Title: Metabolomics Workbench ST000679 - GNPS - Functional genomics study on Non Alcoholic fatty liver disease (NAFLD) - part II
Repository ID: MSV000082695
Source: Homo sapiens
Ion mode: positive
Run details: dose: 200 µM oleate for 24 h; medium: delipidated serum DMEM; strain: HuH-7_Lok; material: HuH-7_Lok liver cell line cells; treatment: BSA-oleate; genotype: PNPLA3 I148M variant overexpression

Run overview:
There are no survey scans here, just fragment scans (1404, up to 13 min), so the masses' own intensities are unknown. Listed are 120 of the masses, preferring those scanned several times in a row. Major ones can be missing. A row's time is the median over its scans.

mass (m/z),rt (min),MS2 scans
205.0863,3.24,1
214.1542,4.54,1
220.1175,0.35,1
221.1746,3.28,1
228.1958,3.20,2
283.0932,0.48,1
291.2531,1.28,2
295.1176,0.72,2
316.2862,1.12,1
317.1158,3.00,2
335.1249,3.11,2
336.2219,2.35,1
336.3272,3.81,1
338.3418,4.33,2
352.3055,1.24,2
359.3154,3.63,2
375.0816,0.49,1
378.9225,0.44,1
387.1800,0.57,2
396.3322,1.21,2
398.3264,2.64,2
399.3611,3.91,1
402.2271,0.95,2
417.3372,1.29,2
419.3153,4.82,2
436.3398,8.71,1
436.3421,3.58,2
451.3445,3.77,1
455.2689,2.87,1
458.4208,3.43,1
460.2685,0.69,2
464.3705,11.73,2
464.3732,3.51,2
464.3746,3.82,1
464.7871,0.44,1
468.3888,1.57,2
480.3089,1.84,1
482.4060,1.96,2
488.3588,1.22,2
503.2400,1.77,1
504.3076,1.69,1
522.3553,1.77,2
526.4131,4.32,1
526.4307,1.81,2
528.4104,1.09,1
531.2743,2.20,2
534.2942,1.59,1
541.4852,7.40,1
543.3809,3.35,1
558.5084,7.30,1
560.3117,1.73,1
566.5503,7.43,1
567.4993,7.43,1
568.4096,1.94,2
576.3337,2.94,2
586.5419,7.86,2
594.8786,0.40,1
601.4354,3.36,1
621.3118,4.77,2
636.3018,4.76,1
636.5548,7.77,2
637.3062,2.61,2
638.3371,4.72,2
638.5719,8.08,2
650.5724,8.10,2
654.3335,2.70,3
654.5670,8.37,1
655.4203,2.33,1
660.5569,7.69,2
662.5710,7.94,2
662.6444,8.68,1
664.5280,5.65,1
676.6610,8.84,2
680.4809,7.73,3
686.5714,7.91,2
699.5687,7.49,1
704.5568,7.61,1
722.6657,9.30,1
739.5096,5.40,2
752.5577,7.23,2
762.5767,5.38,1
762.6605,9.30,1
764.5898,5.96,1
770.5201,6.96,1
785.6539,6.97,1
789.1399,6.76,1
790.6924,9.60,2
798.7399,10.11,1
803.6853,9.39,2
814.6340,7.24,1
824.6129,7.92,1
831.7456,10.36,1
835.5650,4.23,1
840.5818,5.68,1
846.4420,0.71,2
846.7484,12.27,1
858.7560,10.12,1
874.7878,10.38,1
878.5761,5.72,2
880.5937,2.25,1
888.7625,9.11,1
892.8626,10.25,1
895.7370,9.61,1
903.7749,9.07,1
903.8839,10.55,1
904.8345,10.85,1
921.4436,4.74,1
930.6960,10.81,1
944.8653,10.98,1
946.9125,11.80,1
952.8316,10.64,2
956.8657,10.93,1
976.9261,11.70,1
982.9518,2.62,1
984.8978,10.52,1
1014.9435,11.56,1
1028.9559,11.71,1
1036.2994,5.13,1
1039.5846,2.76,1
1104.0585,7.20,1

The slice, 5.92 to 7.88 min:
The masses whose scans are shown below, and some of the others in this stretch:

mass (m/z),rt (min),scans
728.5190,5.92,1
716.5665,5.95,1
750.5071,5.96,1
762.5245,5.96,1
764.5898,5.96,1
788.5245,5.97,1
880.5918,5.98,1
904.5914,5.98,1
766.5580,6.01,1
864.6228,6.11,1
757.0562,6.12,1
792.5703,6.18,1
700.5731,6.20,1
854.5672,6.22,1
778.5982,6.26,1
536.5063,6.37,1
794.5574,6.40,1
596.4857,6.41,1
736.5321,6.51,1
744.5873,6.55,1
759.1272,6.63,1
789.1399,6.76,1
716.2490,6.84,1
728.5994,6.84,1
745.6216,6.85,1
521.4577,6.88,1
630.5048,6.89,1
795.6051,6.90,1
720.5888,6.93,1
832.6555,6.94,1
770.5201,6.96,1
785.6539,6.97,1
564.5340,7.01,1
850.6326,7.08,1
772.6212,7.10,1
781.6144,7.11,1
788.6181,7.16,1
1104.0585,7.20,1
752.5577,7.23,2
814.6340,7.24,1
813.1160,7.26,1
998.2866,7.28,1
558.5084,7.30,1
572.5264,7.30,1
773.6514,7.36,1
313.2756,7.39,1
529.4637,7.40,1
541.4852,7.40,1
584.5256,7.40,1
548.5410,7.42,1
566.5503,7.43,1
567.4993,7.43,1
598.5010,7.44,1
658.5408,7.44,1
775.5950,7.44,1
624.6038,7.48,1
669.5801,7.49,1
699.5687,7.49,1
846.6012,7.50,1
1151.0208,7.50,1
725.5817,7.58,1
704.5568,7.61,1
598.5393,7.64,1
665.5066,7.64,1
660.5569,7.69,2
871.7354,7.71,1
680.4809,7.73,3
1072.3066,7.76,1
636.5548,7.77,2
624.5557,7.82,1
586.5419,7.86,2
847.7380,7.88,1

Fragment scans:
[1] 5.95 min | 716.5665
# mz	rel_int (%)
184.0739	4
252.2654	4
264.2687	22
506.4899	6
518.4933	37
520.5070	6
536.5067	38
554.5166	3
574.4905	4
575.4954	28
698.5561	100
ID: C40H78NO9+; most likely C40H77NO9 as [M+H]+. No structure assigned. (p = 0.98). Class: Sphingolipids.
Fragment ions: m/z 698.5561 C40H76NO8+ (H2O lost); m/z 536.5067 C34H66NO3+ (C6H12O6 lost); m/z 520.5070 C34H66NO2+ (C6H12O7 lost); m/z 518.4933 C34H64NO2+ (C6H14O7 lost); m/z 506.4899 C33H64NO2+; m/z 264.2687 C18H34N+

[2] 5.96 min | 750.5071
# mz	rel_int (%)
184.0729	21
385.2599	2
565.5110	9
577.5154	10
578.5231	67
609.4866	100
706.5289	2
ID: The ion is C42H73NO8P+. (p = 0.93).
Fragment ions: m/z 609.4866 C40H65O4+ (C2H8NO4P lost); m/z 577.5154 C37H69O4+ (C5H4NO4P lost); m/z 184.0729 C5H15NO4P+

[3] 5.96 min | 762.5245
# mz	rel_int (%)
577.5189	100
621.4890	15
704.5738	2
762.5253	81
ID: C40H77NO10P+; most likely C40H76NO10P as [M+H]+. No structure assigned. (p = 0.99).
Fragment ions: m/z 762.5253 C40H77NO10P+ precursor; m/z 577.5189 C37H69O4+ (C3H8NO6P lost)

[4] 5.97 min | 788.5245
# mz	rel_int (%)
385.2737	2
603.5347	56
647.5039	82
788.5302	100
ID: Level 3: PE 40:8 | C45H74NO8P | [M+H]+.
Fragment ions: m/z 788.5302 C45H75NO8P+ precursor; m/z 647.5039 C43H67O4+ (C2H8NO4P lost); m/z 603.5347 C39H71O4+ (C6H4NO4P lost)

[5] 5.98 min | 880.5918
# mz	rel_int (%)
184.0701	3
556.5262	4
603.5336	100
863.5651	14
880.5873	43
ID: Level 3: PI 36:2 | C45H83O13P | [M+NH4]+.
Fragment ions: m/z 880.5873 C45H87NO13P+ precursor; m/z 863.5651 C45H84O13P+ (NH3 lost); m/z 603.5336 C39H71O4+; m/z 556.5262 C34H70NO4+

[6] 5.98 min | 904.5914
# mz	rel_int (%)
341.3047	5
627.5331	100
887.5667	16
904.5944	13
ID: C47H87NO13P+; most likely C47H83O13P as [M+NH4]+. No structure assigned. (p = 0.99).
Fragment ions: m/z 904.5944 C47H87NO13P+ precursor; m/z 887.5667 C47H84O13P+ (NH3 lost); m/z 627.5331 C41H71O4+; m/z 341.3047 C21H41O3+

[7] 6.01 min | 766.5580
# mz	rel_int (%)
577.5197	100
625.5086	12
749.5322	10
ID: Ion formula probably C40H81NO10P+.
Fragment ions: m/z 749.5322 C40H78O10P+ (NH3 lost); m/z 577.5197 C37H69O4+

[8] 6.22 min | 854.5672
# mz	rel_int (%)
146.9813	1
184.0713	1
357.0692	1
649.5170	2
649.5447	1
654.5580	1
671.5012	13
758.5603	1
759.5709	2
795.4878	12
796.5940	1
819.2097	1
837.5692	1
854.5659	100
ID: C48H82NNaO8P+; most likely C48H82NO8P as [M+Na]+. No structure assigned. (p = 0.88).
Fragment ions: m/z 854.5659 C48H82NNaO8P+ precursor; m/z 795.4878 C45H73NaO8P+ (C3H9N lost); m/z 146.9813 C2H5NaO4P+

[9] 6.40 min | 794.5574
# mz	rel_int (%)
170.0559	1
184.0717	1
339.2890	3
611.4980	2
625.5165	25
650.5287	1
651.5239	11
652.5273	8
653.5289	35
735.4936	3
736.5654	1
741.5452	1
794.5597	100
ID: Likely the lipid PE 36:1;O3 (C41H80NO11P, [M+H]+). (p = 0.73).
Fragment ions: m/z 794.5597 C41H81NO11P+ precursor; m/z 653.5289 C39H74O5P+ (C2H7NO6 lost); m/z 652.5273 C35H75NO7P+ (C6H6O4 lost); m/z 651.5239 C39H71O7+; m/z 625.5165 C34H74O7P+ (C7H7NO4 lost); m/z 339.2890 C21H39O3+

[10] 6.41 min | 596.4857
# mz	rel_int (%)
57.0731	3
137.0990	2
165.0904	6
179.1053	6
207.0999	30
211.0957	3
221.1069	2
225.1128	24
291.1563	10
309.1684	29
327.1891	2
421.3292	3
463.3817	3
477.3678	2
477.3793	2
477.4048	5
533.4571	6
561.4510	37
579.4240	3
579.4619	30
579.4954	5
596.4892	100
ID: Ion formula probably C35H66NO6+. (p = 0.66).
Fragment ions: m/z 596.4892 C35H66NO6+ precursor; m/z 579.4619 C35H63O6+ (NH3 lost); m/z 561.4510 C35H61O5+ (H2O + NH3 lost); m/z 533.4571 C34H61O4+ (CH5NO2 lost); m/z 421.3292 C26H45O4+ (C9H21NO2 lost); m/z 309.1684 C17H25O5+; m/z 225.1128 C12H17O4+; m/z 211.0957 C11H15O4+; m/z 179.1053 C11H15O2+; m/z 165.0904 C10H13O2+

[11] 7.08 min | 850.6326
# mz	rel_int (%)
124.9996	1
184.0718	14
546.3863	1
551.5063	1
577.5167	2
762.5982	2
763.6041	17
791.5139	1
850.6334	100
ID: Ion formula probably C49H89NO8P+. (p = 0.87).
Fragment ions: m/z 850.6334 C49H89NO8P+ precursor; m/z 577.5167 C37H69O4+

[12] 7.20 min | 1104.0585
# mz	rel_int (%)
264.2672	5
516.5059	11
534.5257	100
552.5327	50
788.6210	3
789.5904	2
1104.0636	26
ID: Ion formula probably C70H139N2O6+. Some main peaks are unassigned, so the spectrum may be mixed.

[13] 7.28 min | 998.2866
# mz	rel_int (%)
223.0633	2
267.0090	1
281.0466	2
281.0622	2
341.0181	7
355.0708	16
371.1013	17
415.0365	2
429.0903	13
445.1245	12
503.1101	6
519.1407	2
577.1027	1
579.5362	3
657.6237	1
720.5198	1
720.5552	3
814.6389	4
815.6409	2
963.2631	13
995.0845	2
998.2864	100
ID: Reads as siloxane background ion. This scan alone may not settle the call. (p = 0.93)

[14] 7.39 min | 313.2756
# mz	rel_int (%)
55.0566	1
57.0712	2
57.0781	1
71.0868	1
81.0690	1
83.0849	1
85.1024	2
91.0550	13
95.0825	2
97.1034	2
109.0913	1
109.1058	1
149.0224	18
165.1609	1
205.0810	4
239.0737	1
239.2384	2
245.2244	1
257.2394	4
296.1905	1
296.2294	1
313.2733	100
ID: Ion formula probably C19H37O3+. Possibly formed in the source.

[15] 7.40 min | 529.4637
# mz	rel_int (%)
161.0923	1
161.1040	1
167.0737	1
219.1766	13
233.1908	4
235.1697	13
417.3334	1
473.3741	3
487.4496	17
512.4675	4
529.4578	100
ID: Ion formula probably C35H61O3+. (p = 0.66).
Fragment ions: m/z 529.4578 C35H61O3+ precursor; m/z 487.4496 C33H59O2+ (C2H2O lost); m/z 417.3334 C27H45O3+ (C8H16 lost); m/z 235.1697 C15H23O2+; m/z 233.1908 C16H25O+
Ranked candidates for C35H60O3 [M+H]+: CCCCCCCCCCCCCCCCCCOC(=O)C=Cc1cc(C(C)(C)C)c(O)c(C(C)(C)C)c1 (0.12); not listed (0.88)

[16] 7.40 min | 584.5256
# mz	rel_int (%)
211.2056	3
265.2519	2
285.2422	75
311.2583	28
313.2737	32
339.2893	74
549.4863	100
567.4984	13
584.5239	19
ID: Lipid: DG 32:1 (C35H66O5, [M+NH4]+).
Fragment ions: m/z 584.5239 C35H70NO5+ precursor; m/z 567.4984 C35H67O5+ (NH3 lost); m/z 549.4863 C35H65O4+ (H2O + NH3 lost); m/z 339.2893 C21H39O3+; m/z 313.2737 C19H37O3+; m/z 311.2583 C19H35O3+; m/z 285.2422 C17H33O3+

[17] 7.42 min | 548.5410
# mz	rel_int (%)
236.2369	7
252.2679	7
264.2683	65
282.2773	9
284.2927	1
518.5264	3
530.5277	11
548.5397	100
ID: The ion is C36H70NO2+. (p = 1.00).
Fragment ions: m/z 548.5397 C36H70NO2+ precursor; m/z 530.5277 C36H68NO+ (H2O lost); m/z 518.5264 C35H68NO+ (CH2O lost); m/z 282.2773 C18H36NO+; m/z 264.2683 C18H34N+; m/z 252.2679 C17H34N+; m/z 236.2369 C16H30N+

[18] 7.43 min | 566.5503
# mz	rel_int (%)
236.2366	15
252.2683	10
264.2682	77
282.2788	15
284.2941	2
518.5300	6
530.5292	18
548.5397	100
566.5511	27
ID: ceramide; Cer 18:1;O2/18:0; C36H71NO3; [M+H]+.
Fragment ions: m/z 566.5511 C36H72NO3+ precursor; m/z 548.5397 C36H70NO2+ (H2O lost); m/z 530.5292 C36H68NO+ (2 H2O lost); m/z 518.5300 C35H68NO+ (CH4O2 lost); m/z 282.2788 C18H36NO+; m/z 264.2682 C18H34N+; m/z 252.2683 C17H34N+; m/z 236.2366 C16H30N+

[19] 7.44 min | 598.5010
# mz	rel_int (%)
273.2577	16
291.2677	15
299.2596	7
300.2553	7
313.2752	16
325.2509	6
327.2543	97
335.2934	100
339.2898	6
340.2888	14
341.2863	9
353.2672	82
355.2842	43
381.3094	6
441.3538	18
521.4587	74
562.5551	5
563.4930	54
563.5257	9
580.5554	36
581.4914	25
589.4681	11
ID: The ion is C35H68NO6+. (p = 0.91).
Fragment ions: m/z 563.4930 C35H65NO4+•; m/z 521.4587 C33H61O4+ (C2H7NO2 lost); m/z 355.2842 C21H39O4+; m/z 353.2672 C21H37O4+; m/z 339.2898 C21H39O3+; m/z 335.2934 C22H39O2+; m/z 327.2543 C19H35O4+; m/z 325.2509 C23H33O+; m/z 313.2752 C19H37O3+; m/z 300.2553 C17H34NO3+; m/z 299.2596 C18H35O3+; m/z 291.2677 C20H35O+; m/z 273.2577 C20H33+

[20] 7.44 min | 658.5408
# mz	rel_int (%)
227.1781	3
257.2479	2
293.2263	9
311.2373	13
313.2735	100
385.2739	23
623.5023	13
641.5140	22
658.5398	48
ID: The fragments point to diacylglycerol: DG 16:0_22:6, C41H68O5, [M+NH4]+.
Fragment ions: m/z 658.5398 C41H72NO5+ precursor; m/z 641.5140 C41H69O5+ (NH3 lost); m/z 623.5023 C41H67O4+ (H2O + NH3 lost); m/z 385.2739 C25H37O3+; m/z 313.2735 C19H37O3+; m/z 311.2373 C22H31O+; m/z 293.2263 C22H29+

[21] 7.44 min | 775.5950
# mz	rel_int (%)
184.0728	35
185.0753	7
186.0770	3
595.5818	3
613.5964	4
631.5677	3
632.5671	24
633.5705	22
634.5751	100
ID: Ion formula probably C42H84N2O8P+. (p = 0.79).
Fragment ions: m/z 634.5751 C40H76NO4+ (C2H8NO4P lost); m/z 184.0728 C5H15NO4P+

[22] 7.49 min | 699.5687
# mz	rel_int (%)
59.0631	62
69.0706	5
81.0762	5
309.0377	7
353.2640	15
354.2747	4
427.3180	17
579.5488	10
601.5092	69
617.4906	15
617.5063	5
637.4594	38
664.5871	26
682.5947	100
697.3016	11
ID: The ion is C43H75N2O5+. This ion alone may not settle the call.

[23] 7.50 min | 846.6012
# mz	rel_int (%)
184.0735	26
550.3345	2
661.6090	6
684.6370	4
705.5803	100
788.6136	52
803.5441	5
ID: The ion is C49H85NO8P+. This scan alone may not settle the call.

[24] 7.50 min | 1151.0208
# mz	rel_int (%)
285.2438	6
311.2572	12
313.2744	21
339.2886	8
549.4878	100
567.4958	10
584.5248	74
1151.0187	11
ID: The ion is C70H136NO10+. This ion alone may not settle the call. Some main peaks are unassigned, so the spectrum may be mixed.

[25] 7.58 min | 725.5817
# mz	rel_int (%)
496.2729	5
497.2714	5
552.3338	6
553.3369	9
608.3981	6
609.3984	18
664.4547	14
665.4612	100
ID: The ion is C45H77N2O5+. This ion alone may not settle the call. Some main peaks are unassigned, so the spectrum may be mixed.

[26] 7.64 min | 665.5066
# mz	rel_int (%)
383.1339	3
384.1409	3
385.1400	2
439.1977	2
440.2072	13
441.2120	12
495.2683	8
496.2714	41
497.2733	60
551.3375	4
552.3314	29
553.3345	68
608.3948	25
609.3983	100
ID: Ion formula probably C41H70NaO5+. This ion alone may not settle the call.

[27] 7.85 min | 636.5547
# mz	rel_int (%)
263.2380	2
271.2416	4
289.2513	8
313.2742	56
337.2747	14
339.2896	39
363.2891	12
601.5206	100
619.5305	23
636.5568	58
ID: Lipid: DG 36:3 (C39H70O5, [M+NH4]+).
Fragment ions: m/z 636.5568 C39H74NO5+ precursor; m/z 619.5305 C39H71O5+ (NH3 lost); m/z 601.5206 C39H69O4+ (H2O + NH3 lost); m/z 363.2891 C23H39O3+; m/z 339.2896 C21H39O3+; m/z 337.2747 C21H37O3+; m/z 313.2742 C19H37O3+; m/z 289.2513 C20H33O+

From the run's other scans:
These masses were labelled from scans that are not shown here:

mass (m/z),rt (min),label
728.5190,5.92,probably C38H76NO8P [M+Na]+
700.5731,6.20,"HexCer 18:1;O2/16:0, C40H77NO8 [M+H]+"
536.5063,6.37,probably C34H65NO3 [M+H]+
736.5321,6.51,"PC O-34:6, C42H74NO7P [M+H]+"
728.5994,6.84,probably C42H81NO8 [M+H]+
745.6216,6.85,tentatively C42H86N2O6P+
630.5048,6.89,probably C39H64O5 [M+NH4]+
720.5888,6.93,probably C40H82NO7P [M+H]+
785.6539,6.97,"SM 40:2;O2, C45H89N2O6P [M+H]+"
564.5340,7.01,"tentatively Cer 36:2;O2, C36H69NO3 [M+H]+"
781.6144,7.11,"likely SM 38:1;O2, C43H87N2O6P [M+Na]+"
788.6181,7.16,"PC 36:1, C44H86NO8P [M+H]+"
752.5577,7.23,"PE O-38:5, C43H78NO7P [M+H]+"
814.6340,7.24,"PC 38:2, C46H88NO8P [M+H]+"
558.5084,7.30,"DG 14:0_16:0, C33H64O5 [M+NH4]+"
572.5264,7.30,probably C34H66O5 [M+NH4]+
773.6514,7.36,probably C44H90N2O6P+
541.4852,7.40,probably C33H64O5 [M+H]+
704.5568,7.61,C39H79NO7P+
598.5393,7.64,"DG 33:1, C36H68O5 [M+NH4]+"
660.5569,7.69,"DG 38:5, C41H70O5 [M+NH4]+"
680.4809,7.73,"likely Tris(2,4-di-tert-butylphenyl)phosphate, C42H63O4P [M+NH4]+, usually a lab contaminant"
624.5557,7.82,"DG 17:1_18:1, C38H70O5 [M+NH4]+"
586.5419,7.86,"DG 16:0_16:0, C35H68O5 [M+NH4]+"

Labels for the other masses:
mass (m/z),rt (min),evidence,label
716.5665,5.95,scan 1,probably C40H77NO9 [M+H]+
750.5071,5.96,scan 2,C42H73NO8P+
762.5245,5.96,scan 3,probably C40H76NO10P [M+H]+
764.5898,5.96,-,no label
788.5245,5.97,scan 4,"PE 40:8, C45H74NO8P [M+H]+"
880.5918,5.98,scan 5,"PI 36:2, C45H83O13P [M+NH4]+"
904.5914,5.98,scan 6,probably C47H83O13P [M+NH4]+
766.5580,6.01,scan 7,tentatively C40H81NO10P+
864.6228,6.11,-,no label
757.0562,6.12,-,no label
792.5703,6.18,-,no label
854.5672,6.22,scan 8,probably C48H82NO8P [M+Na]+
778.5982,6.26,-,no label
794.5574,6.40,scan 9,"likely PE 36:1;O3, C41H80NO11P [M+H]+"
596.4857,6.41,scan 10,tentatively C35H66NO6+
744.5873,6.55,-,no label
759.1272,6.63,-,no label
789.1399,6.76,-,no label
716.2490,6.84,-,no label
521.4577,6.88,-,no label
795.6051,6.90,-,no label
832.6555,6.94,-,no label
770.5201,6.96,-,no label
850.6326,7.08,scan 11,tentatively C49H89NO8P+
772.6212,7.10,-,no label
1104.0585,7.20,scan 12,tentatively C70H139N2O6+ (the spectrum may be mixed)
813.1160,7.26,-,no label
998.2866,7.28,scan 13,probably a siloxane background ion
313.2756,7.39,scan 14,tentatively C19H37O3+
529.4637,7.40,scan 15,tentatively C35H61O3+
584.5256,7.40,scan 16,"DG 32:1, C35H66O5 [M+NH4]+"
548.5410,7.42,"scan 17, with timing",probably [M+H-H2O]+ of the molecule that gives 566.5503 (Cer 18:1;O2/18:0)
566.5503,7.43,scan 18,"Cer 18:1;O2/18:0, C36H71NO3 [M+H]+"
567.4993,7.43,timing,probably [M+H]+ of the molecule that gives 584.5256 (DG 32:1)
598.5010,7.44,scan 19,C35H68NO6+
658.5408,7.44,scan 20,"DG 16:0_22:6, C41H68O5 [M+NH4]+"
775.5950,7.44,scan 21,tentatively C42H84N2O8P+
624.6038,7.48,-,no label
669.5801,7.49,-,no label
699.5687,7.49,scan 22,probably C43H75N2O5+
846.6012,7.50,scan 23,probably C49H85NO8P+
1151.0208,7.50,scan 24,probably C70H136NO10+ (the spectrum may be mixed)
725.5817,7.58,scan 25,probably C45H77N2O5+ (the spectrum may be mixed)
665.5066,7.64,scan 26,tentatively C41H70NaO5+
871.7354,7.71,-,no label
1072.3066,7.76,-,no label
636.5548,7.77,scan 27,"DG 36:3, C39H70O5 [M+NH4]+"
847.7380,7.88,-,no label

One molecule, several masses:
- At 7.40 min, 2 masses probably come from one molecule, DG 32:1 (C35H66O5): 584.5256 [M+NH4]+ and 567.4993 [M+H]+.
- At 7.43 min, 2 masses probably come from one molecule, Cer 18:1;O2/18:0 (C36H71NO3): 566.5503 [M+H]+ and 548.5410 [M+H-H2O]+.